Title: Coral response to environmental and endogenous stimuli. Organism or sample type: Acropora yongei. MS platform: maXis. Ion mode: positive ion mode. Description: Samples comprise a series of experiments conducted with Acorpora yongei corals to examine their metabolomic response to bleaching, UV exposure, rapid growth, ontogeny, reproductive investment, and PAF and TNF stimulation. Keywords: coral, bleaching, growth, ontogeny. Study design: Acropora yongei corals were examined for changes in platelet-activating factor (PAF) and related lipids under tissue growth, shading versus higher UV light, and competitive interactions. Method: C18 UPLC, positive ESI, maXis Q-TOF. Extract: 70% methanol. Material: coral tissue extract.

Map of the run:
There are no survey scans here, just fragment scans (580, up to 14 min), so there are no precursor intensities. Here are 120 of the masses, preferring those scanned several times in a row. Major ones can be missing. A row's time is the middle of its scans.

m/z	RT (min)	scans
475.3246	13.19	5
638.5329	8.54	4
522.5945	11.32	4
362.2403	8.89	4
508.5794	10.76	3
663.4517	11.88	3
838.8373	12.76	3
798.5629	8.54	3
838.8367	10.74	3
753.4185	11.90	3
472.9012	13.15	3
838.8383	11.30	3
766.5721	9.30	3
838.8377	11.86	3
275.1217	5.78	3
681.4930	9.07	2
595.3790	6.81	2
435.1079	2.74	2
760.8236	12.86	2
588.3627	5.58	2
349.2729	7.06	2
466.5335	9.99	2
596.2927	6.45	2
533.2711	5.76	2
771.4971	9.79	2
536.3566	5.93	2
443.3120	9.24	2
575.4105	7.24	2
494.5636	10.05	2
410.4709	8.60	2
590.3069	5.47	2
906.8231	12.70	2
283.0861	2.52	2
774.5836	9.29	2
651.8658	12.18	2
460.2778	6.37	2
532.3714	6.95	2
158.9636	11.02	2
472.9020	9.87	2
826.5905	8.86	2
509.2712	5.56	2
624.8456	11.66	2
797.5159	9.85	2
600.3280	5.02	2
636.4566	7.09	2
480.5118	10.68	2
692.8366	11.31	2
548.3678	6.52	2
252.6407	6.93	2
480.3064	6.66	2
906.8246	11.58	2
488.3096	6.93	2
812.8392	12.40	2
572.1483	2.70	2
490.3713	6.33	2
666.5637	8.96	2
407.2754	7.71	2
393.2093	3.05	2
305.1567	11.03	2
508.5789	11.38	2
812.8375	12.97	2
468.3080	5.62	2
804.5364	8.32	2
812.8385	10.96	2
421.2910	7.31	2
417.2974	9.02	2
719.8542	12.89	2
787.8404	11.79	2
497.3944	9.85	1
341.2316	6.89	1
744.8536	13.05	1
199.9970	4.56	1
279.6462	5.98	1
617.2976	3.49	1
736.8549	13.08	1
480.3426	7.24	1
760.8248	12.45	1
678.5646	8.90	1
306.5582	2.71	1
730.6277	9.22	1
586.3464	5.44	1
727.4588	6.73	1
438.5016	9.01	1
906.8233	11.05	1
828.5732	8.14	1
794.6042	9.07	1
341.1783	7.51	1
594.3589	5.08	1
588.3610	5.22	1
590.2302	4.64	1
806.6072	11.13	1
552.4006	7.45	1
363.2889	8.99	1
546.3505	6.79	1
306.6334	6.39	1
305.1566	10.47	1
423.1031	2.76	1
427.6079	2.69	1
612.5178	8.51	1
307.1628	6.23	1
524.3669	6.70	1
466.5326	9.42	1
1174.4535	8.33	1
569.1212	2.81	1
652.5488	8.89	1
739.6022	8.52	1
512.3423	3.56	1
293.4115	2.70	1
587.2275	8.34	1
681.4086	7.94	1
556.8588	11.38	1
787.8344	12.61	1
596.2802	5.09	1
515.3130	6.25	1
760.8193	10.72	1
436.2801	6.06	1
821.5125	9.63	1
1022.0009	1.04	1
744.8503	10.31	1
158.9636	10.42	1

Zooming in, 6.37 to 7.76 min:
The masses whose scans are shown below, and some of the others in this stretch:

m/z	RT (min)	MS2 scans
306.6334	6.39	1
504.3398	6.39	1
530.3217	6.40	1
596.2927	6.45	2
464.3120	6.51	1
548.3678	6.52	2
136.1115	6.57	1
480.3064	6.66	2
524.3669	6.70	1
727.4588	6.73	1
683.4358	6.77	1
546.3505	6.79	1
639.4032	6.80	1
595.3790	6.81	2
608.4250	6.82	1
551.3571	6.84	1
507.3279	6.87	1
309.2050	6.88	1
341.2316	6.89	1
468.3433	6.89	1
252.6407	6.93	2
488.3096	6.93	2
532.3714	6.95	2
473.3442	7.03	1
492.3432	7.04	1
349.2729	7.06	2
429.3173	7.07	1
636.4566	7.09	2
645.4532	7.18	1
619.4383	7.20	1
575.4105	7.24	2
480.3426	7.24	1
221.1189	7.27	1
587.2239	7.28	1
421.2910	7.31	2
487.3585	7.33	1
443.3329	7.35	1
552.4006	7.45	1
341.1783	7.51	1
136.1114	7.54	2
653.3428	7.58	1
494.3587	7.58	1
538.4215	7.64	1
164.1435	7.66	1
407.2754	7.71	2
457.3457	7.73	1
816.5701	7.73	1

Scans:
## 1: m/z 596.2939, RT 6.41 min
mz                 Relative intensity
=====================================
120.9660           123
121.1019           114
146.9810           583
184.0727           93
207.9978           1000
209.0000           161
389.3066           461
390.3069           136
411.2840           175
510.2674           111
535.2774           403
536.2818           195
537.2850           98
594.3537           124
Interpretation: Best ion formula, uncertain: C28H48NNaO9P+. This scan alone may not settle the call. (p = 0.50).
Peaks: 121.1019 C9H13+; 146.9810 C2H5NaO4P+; 207.9978 C3H8NNaO6P+; 535.2774 C27H45NaO7P+ (loss of CH3NO2)

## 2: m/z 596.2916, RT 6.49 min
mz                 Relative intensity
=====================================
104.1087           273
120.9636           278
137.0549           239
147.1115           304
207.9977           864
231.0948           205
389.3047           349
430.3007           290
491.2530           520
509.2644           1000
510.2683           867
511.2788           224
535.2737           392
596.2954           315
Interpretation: A weak lead: LPS 22:4, C28H48NO9P, [M+Na]+. This scan alone may not settle the call. (p = 0.53).
Peaks: 104.1087 C5H14NO+; 207.9977 C3H8NNaO6P+; 596.2954 C28H48NNaO9P+ (precursor)

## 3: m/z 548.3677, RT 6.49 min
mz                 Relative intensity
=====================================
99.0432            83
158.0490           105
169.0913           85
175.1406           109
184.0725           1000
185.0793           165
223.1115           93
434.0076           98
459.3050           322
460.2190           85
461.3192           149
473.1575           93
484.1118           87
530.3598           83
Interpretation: A weak lead: LPC 20:2, C28H54NO7P, [M+H]+. This scan alone may not settle the call. (p = 0.50).
Peaks: 99.0432 C5H7O2+; 184.0725 C5H15NO4P+; 185.0793 C9H13O4+; 459.3050 C28H44O3P+; 530.3598 C28H53NO6P+ (loss of H2O)

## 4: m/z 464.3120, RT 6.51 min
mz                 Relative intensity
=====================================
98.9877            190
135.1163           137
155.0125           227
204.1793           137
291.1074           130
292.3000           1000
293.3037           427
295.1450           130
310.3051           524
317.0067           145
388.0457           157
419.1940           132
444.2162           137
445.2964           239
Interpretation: A weak lead: LPE O-18:2, C23H46NO6P, [M+H]+.

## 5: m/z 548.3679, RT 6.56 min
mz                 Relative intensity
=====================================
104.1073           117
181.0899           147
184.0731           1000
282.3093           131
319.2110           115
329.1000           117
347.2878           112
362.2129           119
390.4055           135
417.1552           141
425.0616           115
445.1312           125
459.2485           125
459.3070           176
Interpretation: A weak lead: LPC 20:2, C28H54NO7P, [M+H]+. This scan alone may not settle the call. (p = 0.67).
Peaks: 104.1073 C5H14NO+; 184.0731 C5H15NO4P+; 390.4055 C27H52N+; 459.3070 C28H44O3P+

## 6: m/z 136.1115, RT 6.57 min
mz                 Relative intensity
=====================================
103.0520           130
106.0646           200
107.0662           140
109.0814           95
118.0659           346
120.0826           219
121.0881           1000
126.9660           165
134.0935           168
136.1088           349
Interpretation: Best ion formula, uncertain: C9H14N+. This scan alone may not settle the call. (p = 0.59).
Peaks: 106.0646 C7H8N+ (loss of C2H6); 120.0826 C8H10N+ (loss of CH4)

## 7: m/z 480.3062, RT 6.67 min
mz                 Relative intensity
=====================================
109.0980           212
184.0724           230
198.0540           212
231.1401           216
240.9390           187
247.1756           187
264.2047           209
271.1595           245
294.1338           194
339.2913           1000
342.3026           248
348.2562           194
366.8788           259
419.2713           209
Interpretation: Best ion formula, uncertain: C23H47NO7P+.

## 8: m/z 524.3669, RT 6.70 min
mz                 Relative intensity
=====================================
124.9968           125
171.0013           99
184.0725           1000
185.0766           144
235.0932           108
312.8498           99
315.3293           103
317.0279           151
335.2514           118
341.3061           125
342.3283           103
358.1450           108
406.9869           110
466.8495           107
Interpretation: Best ion formula, uncertain: C26H55NO7P+. (p = 0.52).
Peaks: 184.0725 C5H15NO4P+; 315.3293 C20H43O2+; 341.3061 C21H41O3+

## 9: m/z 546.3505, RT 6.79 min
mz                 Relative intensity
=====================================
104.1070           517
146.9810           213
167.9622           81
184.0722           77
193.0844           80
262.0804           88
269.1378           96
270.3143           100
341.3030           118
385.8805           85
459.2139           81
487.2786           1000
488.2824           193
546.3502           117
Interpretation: A weak lead: LPC 18:0, C26H54NO7P, [M+Na]+. (p = 0.52).
Peaks: 104.1070 C5H14NO+; 146.9810 C2H5NaO4P+; 270.3143 C18H40N+; 341.3030 C21H41O3+; 487.2786 C23H45NaO7P+ (loss of C3H9N); 546.3502 C26H54NNaO7P+ (precursor)

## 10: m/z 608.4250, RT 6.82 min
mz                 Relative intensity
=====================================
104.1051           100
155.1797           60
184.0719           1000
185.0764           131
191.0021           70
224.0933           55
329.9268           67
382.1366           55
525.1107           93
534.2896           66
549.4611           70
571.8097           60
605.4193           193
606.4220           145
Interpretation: Probably PC 23:0, C31H62NO8P, as [M+H]+. (p = 0.74).
Peaks: 104.1051 C5H14NO+; 155.1797 C11H23+; 184.0719 C5H15NO4P+; 224.0933 C11H14NO4+

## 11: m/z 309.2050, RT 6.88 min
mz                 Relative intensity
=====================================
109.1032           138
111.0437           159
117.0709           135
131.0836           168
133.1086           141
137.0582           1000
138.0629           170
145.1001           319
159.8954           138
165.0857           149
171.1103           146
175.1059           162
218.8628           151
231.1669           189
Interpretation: Best ion formula, uncertain: C18H29O4+. Some main peaks are unassigned, so the spectrum may be mixed.

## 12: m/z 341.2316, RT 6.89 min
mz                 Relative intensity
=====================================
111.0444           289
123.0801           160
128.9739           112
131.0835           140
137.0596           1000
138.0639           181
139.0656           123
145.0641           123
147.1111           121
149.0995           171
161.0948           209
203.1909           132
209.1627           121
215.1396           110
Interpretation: Best ion formula, uncertain: C19H33O5+. Some main peaks are unassigned, so the spectrum may be mixed.

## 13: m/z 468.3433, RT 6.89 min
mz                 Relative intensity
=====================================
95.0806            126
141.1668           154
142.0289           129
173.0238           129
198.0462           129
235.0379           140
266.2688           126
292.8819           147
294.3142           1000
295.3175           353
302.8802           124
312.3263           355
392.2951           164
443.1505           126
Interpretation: Best ion formula, uncertain: C23H51NO6P+.

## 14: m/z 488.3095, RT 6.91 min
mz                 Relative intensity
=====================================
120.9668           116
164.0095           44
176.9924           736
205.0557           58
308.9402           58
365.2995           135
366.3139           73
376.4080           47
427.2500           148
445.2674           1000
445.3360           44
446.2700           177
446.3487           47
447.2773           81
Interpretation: A weak lead: LPE O-18:1, C23H48NO6P, [M+Na]+. (p = 0.60).
Peaks: 120.9668 C2H2O4P+; 176.9924 C3H7NaO5P+; 365.2995 C21H42NaO3+; 366.3139 C19H45NO3P+; 445.2674 C21H43NaO6P+ (loss of C2H5N)

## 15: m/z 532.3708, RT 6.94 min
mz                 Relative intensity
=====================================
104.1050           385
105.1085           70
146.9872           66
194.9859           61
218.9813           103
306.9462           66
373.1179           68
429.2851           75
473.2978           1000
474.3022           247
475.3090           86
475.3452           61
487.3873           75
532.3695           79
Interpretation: A weak lead: LPC O-18:0, C26H56NO6P, [M+Na]+. (p = 0.57).
Peaks: 473.2978 C23H47NaO6P+ (loss of C3H9N); 532.3695 C26H56NNaO6P+ (precursor)

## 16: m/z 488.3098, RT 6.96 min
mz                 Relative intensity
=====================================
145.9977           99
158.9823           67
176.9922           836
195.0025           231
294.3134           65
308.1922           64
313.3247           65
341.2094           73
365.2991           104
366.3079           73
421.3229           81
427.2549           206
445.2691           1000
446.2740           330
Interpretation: A weak lead: LPE O-18:1, C23H48NO6P, [M+Na]+. (p = 0.67).
Peaks: 145.9977 C2H6NNaO3P+; 176.9922 C3H7NaO5P+; 195.0025 C3H9NaO6P+; 294.3134 C20H40N+; 365.2991 C21H42NaO3+; 427.2549 C21H41NaO5P+ (loss of C2H7NO); 445.2691 C21H43NaO6P+ (loss of C2H5N)

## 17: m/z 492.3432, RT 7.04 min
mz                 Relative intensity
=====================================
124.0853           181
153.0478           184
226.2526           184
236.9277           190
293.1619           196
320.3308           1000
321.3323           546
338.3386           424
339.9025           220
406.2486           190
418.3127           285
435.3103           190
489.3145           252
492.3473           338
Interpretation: Best ion formula, uncertain: C25H51NO6P+. This scan alone may not settle the call.

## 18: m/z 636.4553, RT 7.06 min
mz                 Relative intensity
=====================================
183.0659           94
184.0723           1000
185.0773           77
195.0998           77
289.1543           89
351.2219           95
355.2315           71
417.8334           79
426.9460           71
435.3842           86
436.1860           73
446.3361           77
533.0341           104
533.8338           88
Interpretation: A weak lead: PC 25:0, C33H66NO8P, [M+H]+. This scan alone may not settle the call. (p = 0.69).
Peaks: 183.0659 C9H11O4+; 184.0723 C5H15NO4P+; 195.0998 C11H15O3+; 289.1543 C14H26O4P+; 435.3842 C28H51O3+; 446.3361 C24H49NO4P+

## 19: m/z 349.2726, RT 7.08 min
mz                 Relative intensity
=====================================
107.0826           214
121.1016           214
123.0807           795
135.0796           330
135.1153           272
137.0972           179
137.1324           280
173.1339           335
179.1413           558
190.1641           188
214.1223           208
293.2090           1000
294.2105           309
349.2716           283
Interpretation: Best ion formula, uncertain: C22H37O3+. (p = 0.81).
Peaks: 121.1016 C9H13+; 123.0807 C8H11O+; 135.0796 C9H11O+; 135.1153 C10H15+; 137.0972 C9H13O+; 137.1324 C10H17+; 173.1339 C13H17+; 179.1413 C12H19O+; 293.2090 C18H29O3+ (loss of C4H8); 349.2716 C22H37O3+ (precursor)

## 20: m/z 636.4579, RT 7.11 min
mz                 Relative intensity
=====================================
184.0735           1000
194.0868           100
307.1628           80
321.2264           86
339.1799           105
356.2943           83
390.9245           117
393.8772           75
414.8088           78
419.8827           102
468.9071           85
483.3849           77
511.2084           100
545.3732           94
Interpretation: Probably PC 25:0, C33H66NO8P, as [M+H]+. (p = 0.74)

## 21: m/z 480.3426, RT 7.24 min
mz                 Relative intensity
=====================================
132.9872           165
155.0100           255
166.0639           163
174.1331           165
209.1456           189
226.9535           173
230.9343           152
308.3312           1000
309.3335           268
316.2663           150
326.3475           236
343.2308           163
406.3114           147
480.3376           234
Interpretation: Best ion formula, uncertain: C24H51NO6P+. This scan alone may not settle the call.

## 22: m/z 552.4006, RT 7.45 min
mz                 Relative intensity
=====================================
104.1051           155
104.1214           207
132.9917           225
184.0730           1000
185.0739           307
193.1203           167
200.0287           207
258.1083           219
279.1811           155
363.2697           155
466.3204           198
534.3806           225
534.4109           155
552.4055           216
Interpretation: Best ion formula, uncertain: C28H59NO7P+. This scan alone may not settle the call. (p = 0.83).
Peaks: 104.1051 C5H14NO+; 184.0730 C5H15NO4P+; 193.1203 C12H17O2+; 258.1083 C8H21NO6P+; 552.4055 C28H59NO7P+ (precursor)

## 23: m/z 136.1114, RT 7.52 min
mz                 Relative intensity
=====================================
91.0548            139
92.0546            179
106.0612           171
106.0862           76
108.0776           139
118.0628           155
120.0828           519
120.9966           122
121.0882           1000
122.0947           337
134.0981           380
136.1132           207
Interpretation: Composition C9H14N+; not identified further.

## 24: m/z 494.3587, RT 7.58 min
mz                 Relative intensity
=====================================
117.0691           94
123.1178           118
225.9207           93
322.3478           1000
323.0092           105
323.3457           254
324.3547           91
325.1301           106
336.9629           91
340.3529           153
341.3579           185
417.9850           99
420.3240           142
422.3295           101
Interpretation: A weak lead: LPE O-20:1, C25H52NO6P, [M+H]+. (p = 0.68).
Peaks: 117.0691 C9H9+; 123.1178 C9H15+; 322.3478 C22H44N+; 420.3240 C22H47NO4P+ (loss of C3H6O2)

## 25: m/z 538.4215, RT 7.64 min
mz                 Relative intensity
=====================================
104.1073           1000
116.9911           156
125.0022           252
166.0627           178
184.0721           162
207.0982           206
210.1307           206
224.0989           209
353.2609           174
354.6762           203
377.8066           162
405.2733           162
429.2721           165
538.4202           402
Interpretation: Best ion formula, uncertain: C28H61NO6P+. Some main peaks are unassigned, so the spectrum may be mixed.

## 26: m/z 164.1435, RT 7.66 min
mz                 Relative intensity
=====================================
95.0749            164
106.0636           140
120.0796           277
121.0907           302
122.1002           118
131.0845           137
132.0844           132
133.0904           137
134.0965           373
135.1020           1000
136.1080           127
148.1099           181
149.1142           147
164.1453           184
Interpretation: C11H18N+; most likely C11H17N as [M+H]+. No structure assigned. Some main peaks are unassigned, so the spectrum may be mixed.

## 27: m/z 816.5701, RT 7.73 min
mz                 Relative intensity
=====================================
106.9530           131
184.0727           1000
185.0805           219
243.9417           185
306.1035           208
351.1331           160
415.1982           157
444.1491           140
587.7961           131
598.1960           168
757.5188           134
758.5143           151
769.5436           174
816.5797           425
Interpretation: A weak lead: PC 36:3;O2, C44H82NO10P, [M+H]+. This scan alone may not settle the call. (p = 0.68).
Peaks: 106.9530 CO4P+; 184.0727 C5H15NO4P+; 185.0805 C9H13O4+; 769.5436 C43H78O9P+ (loss of CH5NO); 816.5797 C44H83NO10P+ (precursor)

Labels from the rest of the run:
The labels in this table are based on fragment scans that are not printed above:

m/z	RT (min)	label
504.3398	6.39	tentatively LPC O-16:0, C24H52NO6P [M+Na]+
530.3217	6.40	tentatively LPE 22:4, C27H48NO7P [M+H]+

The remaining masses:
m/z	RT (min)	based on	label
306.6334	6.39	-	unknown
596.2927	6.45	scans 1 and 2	tentatively LPS 22:4, C28H48NO9P [M+Na]+
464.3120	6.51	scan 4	tentatively LPE O-18:2, C23H46NO6P [M+H]+
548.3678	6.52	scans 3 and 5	tentatively LPC 20:2, C28H54NO7P [M+H]+
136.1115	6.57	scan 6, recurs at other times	tentatively C9H14N+ (perhaps background, or a peak's tail)
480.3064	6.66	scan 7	tentatively C23H47NO7P+
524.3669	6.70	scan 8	tentatively C26H55NO7P+
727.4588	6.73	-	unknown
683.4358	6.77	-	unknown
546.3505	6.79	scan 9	tentatively LPC 18:0, C26H54NO7P [M+Na]+
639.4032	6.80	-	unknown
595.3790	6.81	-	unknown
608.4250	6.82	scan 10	likely PC 23:0, C31H62NO8P [M+H]+
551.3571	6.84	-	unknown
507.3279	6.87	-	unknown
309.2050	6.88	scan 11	tentatively C18H29O4+ (the spectrum may be mixed)
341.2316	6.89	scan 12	tentatively C19H33O5+ (the spectrum may be mixed)
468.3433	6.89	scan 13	tentatively C23H51NO6P+
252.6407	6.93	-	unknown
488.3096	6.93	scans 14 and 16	tentatively LPE O-18:1, C23H48NO6P [M+Na]+
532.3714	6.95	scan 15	tentatively LPC O-18:0, C26H56NO6P [M+Na]+
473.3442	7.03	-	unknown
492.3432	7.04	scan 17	tentatively C25H51NO6P+
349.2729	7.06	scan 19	tentatively C22H37O3+
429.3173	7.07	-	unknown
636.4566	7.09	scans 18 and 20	likely PC 25:0, C33H66NO8P [M+H]+
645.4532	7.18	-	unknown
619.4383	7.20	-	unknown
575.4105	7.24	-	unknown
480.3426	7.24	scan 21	tentatively C24H51NO6P+
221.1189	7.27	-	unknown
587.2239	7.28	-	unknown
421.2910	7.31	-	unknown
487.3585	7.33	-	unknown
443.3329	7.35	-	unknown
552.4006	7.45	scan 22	tentatively C28H59NO7P+
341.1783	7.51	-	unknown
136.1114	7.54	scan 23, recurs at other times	probably C9H14N+ (perhaps background, or a peak's tail)
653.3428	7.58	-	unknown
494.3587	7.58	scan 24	tentatively LPE O-20:1, C25H52NO6P [M+H]+
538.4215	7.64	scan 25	tentatively C28H61NO6P+ (the spectrum may be mixed)
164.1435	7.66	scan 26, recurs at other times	probably C11H17N [M+H]+ (the spectrum may be mixed) (perhaps background, or a peak's tail)
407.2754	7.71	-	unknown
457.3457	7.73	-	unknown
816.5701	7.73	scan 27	tentatively PC 36:3;O2, C44H82NO10P [M+H]+